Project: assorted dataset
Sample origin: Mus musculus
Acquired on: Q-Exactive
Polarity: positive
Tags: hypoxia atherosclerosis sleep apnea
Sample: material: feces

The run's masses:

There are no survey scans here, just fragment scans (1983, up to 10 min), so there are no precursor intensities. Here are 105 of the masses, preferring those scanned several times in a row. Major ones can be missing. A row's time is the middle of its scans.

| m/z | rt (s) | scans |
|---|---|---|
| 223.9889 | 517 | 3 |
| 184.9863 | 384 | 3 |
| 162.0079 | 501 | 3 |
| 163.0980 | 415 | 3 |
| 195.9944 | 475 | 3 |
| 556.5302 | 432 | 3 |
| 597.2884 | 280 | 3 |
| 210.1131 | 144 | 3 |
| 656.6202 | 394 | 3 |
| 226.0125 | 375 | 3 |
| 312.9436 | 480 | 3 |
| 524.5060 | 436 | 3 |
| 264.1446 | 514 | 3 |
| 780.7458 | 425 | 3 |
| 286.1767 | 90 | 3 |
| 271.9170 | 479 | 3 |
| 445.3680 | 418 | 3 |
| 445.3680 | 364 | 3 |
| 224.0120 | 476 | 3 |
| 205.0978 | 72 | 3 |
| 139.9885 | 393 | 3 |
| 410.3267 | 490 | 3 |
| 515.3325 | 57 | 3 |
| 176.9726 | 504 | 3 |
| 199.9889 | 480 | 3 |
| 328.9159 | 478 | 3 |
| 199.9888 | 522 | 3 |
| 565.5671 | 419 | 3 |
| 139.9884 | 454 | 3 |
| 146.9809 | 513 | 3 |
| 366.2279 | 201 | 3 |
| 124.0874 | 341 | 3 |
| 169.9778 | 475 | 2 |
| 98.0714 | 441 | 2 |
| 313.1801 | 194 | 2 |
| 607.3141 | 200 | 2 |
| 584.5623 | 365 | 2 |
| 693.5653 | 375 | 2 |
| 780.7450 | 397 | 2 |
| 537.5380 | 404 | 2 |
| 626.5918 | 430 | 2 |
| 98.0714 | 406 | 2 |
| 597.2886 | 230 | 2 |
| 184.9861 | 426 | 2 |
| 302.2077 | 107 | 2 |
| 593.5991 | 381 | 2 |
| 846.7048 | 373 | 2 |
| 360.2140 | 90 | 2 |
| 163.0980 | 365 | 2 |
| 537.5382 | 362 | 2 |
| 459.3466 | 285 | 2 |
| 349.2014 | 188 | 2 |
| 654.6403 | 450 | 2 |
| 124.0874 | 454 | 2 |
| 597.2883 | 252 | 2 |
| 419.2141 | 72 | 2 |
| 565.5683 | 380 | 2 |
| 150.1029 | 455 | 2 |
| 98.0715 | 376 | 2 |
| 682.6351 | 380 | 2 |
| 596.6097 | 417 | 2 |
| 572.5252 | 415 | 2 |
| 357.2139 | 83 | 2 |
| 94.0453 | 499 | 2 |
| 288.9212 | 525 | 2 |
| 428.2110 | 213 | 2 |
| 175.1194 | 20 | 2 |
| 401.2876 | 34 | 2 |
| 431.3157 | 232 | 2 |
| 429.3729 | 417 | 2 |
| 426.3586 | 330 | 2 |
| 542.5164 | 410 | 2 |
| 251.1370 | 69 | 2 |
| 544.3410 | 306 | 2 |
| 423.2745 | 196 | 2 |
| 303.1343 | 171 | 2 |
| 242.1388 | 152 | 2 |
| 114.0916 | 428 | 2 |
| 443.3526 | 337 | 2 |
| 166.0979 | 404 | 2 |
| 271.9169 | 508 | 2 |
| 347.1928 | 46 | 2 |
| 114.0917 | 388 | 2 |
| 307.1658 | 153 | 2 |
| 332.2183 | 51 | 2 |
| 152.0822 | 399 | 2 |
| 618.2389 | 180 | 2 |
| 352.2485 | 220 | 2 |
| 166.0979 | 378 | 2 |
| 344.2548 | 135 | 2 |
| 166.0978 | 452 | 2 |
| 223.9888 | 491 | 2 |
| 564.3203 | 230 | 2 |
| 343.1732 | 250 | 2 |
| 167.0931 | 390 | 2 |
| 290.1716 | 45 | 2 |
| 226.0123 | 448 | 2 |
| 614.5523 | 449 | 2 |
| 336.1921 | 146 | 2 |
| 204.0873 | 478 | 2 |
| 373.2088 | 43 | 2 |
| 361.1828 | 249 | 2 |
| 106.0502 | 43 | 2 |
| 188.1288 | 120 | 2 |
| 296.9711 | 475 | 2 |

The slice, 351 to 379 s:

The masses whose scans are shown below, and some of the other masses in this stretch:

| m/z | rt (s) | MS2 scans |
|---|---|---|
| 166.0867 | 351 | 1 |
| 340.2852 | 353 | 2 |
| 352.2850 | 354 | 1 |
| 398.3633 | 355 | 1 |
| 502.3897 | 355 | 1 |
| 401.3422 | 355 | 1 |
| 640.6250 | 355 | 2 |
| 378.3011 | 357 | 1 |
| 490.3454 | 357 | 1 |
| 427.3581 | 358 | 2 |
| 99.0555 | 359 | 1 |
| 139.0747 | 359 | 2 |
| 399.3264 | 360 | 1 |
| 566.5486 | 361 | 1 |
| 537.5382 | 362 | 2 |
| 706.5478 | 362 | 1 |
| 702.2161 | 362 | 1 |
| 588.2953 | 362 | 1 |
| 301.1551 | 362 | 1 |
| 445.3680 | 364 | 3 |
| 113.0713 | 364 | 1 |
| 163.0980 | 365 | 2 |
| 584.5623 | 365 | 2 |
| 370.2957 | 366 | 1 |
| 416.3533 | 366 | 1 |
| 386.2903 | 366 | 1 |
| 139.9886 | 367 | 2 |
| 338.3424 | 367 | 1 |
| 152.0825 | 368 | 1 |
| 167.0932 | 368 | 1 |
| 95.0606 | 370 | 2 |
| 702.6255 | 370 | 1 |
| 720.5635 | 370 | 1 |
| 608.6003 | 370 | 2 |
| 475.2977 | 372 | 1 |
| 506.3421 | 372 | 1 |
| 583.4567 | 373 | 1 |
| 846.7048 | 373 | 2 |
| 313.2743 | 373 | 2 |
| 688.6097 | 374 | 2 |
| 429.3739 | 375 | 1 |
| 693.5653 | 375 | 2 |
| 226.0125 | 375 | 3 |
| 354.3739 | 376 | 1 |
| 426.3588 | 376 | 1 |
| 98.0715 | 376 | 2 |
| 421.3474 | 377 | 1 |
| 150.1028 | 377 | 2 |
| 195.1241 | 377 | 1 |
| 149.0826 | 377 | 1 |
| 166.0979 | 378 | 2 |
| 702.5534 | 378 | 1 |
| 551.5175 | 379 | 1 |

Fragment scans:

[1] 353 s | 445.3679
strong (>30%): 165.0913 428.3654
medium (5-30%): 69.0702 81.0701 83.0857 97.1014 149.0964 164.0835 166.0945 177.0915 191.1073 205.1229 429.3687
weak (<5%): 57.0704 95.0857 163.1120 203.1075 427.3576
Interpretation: Fragments: 205.1229 C13H17O2+, 165.0913 C10H13O2+, 149.0964 C10H13O+, 97.1014 C7H13+, 83.0857 C6H11+, 69.0702 C5H9+. The ion is C29H49O3+. Confidence 1.00. Class: Prenol lipids.

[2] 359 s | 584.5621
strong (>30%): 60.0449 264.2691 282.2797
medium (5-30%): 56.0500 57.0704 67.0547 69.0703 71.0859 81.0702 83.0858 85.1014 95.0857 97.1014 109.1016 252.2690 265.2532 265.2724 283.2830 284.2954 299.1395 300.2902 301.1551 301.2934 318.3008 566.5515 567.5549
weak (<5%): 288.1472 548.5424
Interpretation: Fragments: 282.2797 C18H36NO+, 60.0449 C2H6NO+. Likely formula C36H73NO4 ([M+H]+, ion C36H74NO4+). Confidence 0.99.

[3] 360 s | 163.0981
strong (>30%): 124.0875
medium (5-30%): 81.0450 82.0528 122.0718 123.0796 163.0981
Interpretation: Fragments: 124.0875 C6H10N3+, 81.0450 C4H5N2+. The ion is C8H11N4+. Confidence 0.94.

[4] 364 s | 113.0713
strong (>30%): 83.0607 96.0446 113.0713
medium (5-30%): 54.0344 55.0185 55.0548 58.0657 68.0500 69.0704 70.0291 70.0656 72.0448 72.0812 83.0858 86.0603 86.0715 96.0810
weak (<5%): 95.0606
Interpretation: Assigned ions: 96.0446 C5H6NO+, 83.0607 C4H7N2+, 72.0448 C3H6NO+, 70.0656 C4H8N+, 68.0500 C4H6N+, 55.0548 C4H7+. The ion is C5H9N2O+. Confidence 1.00.

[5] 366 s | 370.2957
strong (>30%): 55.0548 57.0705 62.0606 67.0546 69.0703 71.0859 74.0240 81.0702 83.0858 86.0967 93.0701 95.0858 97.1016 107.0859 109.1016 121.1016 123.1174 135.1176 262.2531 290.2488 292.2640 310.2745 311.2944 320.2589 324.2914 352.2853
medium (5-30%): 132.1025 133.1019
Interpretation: The ion is C21H40NO4+. Confidence 0.99.

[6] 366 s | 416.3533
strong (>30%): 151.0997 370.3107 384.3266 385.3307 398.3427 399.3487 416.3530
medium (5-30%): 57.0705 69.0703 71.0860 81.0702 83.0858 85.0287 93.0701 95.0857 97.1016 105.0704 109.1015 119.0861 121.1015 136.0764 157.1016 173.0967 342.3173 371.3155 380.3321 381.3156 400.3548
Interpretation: Assigned ions: 398.3427 C27H44NO+, 384.3266 C26H42NO+, 370.3107 C25H40NO+. Likely formula C27H45NO2 ([M+H]+, ion C27H46NO2+). Confidence 0.86. Class: Steroids and steroid derivatives.
Possible structures for C27H45NO2 [M+H]+ (probability): CC(C)CCCC(C)C1CCC2C3CCC4CC(=NO)C5OC5C4(C)C3CCC12C 6%; CC(C)CCCC(C)C1CCC2C3CC(=NO)C4=CC(O)CCC4(C)C3CCC12C 4%; not listed 90%

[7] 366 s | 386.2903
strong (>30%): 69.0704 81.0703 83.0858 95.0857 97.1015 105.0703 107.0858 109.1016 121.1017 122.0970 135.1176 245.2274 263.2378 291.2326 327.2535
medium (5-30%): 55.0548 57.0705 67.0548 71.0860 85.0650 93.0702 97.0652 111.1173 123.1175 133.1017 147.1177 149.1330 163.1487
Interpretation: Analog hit: Nephromopsic acid | CCCCCCCCCCCCCC1OC(=O)C(C)C1C(=O)O | [M+CH3CN+H]+ | delta +18.0106 | +H2O. 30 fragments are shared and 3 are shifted. That gives C21H40NO5+. The scaffold is a hypothesis.

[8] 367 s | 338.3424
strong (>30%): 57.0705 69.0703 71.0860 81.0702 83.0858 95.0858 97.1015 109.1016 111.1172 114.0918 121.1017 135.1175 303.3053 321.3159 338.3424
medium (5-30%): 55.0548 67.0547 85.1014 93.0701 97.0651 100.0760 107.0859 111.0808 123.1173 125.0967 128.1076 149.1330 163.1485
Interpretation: Assigned ions: 97.1015 C7H13+, 95.0858 C7H11+, 83.0858 C6H11+, 81.0702 C6H9+, 69.0703 C5H9+, 57.0705 C4H9+. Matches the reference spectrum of FA 22:1 amide: C22H43NO, ion [M+H]+. Compound class: fatty acid amide.

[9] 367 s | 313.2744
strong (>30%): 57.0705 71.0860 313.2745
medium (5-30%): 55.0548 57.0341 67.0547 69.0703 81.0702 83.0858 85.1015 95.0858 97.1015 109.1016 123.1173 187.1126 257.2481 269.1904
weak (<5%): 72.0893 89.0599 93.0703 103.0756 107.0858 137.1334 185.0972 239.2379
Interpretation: Assigned ions: 71.0860 C5H11+, 57.0705 C4H9+. The ion is C19H37O3+. Confidence 1.00. Class: Glycerolipids.

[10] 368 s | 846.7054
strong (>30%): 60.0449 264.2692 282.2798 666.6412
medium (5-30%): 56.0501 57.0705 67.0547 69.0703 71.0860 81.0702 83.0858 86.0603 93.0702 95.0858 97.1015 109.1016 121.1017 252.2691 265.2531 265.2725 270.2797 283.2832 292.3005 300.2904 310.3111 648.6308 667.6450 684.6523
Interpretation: Assigned ions: 282.2798 C18H36NO+, 264.2692 C18H34N+, 60.0449 C2H6NO+. Likely formula C48H95NO10 ([M+H]+, ion C48H96NO10+). Confidence 0.96.

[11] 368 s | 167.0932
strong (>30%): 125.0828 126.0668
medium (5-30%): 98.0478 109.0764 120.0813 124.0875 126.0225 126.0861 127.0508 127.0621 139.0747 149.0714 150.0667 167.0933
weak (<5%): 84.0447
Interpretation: Fragment formulas: 126.0668 C5H8N3O+, 125.0828 C5H9N4+, 124.0875 C6H10N3+. The ion is C7H11N4O+. Confidence 0.96.

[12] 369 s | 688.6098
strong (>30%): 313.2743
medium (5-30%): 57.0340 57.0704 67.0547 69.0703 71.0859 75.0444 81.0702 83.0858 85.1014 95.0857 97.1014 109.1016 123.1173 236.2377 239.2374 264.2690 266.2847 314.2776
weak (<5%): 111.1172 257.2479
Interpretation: Assigned product ions: 313.2743 C19H37O3+, 95.0857 C7H11+, 71.0859 C5H11+, 57.0704 C4H9+. Likely formula C40H78O7 ([M+NH4]+, ion C40H82NO7+). Confidence 0.91. Class: Glycerolipids.
Possible structures for C40H78O7 [M+NH4]+ (probability): CCCCCCCCCCCCCCCCCC(=O)OCC(O)COCC(O)COC(=O)CCCCCCCCCCCCCCC (in silico) 6%; CCCCCCCCCCCCCCCCCC(=O)OCC(COC(=O)CCCCCCCCCCCCCCC)OCC(O)CO 4%; CCCCCCCCCCCCCCCCCC(=O)OCC(CO)OC(CO)COC(=O)CCCCCCCCCCCCCCC 4%; not listed 86%

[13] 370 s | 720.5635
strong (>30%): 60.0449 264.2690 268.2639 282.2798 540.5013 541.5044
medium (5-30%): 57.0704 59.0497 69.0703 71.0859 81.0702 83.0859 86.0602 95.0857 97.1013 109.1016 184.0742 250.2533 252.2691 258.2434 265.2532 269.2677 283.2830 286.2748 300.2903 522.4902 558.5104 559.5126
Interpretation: Assigned ions: 540.5013 C33H66NO4+, 282.2798 C18H36NO+, 60.0449 C2H6NO+. [M+H]+ of HexCer 33:0;O4, C39H77NO10. Confidence 0.97.

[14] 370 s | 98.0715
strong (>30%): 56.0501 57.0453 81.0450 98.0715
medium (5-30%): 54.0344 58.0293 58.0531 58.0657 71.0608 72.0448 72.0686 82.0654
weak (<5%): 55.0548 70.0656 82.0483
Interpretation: Fragments: 81.0450 C4H5N2+, 56.0501 C3H6N+. The ion is C4H8N3+. Confidence 1.00.

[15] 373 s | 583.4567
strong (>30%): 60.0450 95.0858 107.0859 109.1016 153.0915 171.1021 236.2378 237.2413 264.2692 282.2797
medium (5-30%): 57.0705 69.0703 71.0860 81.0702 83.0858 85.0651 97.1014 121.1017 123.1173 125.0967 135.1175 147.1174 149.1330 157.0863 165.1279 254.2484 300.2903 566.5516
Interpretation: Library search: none. No formula scored well. Low-mass fragments fit 171.1021 C9H15O3+, 109.1016 C8H13+, 107.0859 C8H11+, 95.0858 C7H11+, 60.0450 C2H6NO+.

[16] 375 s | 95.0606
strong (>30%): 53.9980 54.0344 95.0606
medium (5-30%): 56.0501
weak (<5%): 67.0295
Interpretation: Peaks explained: 67.0295 C3H3N2+, 56.0501 C3H6N+, 54.0344 C3H4N+. The ion is C5H7N2+. Confidence 1.00.

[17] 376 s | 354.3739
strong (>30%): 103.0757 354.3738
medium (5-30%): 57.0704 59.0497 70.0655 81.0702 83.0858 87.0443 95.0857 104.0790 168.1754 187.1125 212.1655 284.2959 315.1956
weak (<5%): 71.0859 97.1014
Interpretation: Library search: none. No formula scored well. Low-mass fragments fit 168.1754 C11H22N+, 103.0757 C5H11O2+, 87.0443 C4H7O2+, 70.0655 C4H8N+, 59.0497 C3H7O+.

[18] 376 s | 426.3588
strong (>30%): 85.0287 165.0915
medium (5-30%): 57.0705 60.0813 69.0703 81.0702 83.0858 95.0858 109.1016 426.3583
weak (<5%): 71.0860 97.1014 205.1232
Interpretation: Fragments: 165.0915 C10H13O2+, 95.0858 C7H11+, 85.0287 C4H5O2+, 83.0858 C6H11+, 69.0703 C5H9+, 60.0813 C3H10N+. [M+H]+ of CAR 18:1, C25H47NO4 (rule-based lipid annotation).

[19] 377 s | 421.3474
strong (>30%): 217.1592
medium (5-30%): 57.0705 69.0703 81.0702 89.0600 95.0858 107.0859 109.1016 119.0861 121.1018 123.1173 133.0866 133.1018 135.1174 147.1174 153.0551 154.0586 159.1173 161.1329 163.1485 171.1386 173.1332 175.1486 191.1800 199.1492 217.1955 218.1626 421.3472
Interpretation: Assigned ions: 217.1592 C15H21O+, 175.1486 C13H19+, 173.1332 C13H17+, 121.1018 C9H13+, 109.1016 C8H13+, 95.0858 C7H11+. The ion is C30H45O+. Confidence 0.98.

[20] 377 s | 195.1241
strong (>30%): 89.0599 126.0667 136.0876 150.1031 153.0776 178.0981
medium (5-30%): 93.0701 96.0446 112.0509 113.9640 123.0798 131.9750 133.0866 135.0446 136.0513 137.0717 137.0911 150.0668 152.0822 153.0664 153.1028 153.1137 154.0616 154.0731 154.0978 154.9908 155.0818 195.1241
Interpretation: The ion is C9H15N4O+. This ion alone may not settle the call. Confidence 0.94.

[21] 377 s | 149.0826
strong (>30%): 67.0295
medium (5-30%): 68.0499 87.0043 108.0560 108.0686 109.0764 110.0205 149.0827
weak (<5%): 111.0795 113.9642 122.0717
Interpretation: Assigned ions: 109.0764 C6H9N2+, 67.0295 C3H3N2+. The ion is C7H9N4+. Confidence 0.99.

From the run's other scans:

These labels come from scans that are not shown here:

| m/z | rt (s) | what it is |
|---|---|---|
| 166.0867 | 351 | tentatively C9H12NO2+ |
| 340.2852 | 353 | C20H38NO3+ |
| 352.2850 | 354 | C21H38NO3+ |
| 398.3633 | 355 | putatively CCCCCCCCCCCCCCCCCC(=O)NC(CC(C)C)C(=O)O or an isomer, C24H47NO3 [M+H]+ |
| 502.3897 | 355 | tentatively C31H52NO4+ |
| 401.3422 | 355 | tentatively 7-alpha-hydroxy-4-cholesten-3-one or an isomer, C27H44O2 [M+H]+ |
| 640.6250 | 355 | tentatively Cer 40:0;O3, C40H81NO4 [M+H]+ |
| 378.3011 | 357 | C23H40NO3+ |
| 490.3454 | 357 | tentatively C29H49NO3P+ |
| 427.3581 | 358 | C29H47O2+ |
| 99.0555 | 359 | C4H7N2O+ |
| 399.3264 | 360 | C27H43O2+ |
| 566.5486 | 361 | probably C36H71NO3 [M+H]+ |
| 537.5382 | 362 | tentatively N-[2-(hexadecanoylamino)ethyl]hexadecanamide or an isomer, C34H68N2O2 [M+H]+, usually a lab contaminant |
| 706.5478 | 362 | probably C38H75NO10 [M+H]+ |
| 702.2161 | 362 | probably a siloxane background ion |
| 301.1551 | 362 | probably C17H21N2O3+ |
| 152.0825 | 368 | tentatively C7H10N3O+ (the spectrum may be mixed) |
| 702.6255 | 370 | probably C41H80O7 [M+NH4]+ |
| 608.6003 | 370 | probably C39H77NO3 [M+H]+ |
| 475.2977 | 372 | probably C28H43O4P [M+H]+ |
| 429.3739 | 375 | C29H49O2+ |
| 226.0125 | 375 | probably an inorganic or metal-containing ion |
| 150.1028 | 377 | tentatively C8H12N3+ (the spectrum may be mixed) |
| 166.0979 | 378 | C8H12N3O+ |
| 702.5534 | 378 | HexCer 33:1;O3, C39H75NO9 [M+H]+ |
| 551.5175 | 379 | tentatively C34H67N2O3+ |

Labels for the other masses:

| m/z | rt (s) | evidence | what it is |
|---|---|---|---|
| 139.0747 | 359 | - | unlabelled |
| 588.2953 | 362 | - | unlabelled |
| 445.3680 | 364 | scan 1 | C29H49O3+ |
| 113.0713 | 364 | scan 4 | C5H9N2O+ |
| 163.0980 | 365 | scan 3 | C8H11N4+ |
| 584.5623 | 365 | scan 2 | probably C36H73NO4 [M+H]+ |
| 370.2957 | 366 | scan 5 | C21H40NO4+ |
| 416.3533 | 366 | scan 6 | probably C27H45NO2 [M+H]+ |
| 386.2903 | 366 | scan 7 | C21H40NO5+ |
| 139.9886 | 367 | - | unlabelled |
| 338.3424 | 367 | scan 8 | putatively FA 22:1 amide, C22H43NO [M+H]+, usually a lab contaminant |
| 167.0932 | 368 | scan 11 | C7H11N4O+ |
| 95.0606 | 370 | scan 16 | C5H7N2+ |
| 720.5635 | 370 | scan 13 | HexCer 33:0;O4, C39H77NO10 [M+H]+ |
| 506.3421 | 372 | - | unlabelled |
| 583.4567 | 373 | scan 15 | unlabelled |
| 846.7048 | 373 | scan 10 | probably C48H95NO10 [M+H]+ |
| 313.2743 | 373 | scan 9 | C19H37O3+ |
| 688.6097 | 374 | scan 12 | probably C40H78O7 [M+NH4]+ |
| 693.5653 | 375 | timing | probably [M+Na]+ of the molecule that gives 688.6097 (C40H78O7) |
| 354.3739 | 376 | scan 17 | unlabelled |
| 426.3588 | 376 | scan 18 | CAR 18:1, C25H47NO4 [M+H]+ |
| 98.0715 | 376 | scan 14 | C4H8N3+ |
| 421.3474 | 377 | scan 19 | C30H45O+ |
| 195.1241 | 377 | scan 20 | probably C9H15N4O+ |
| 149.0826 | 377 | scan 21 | C7H9N4+ |

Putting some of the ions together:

- At 374 s, 2 masses probably come from one molecule, C40H78O7: 688.6097 [M+NH4]+ and 693.5653 [M+Na]+.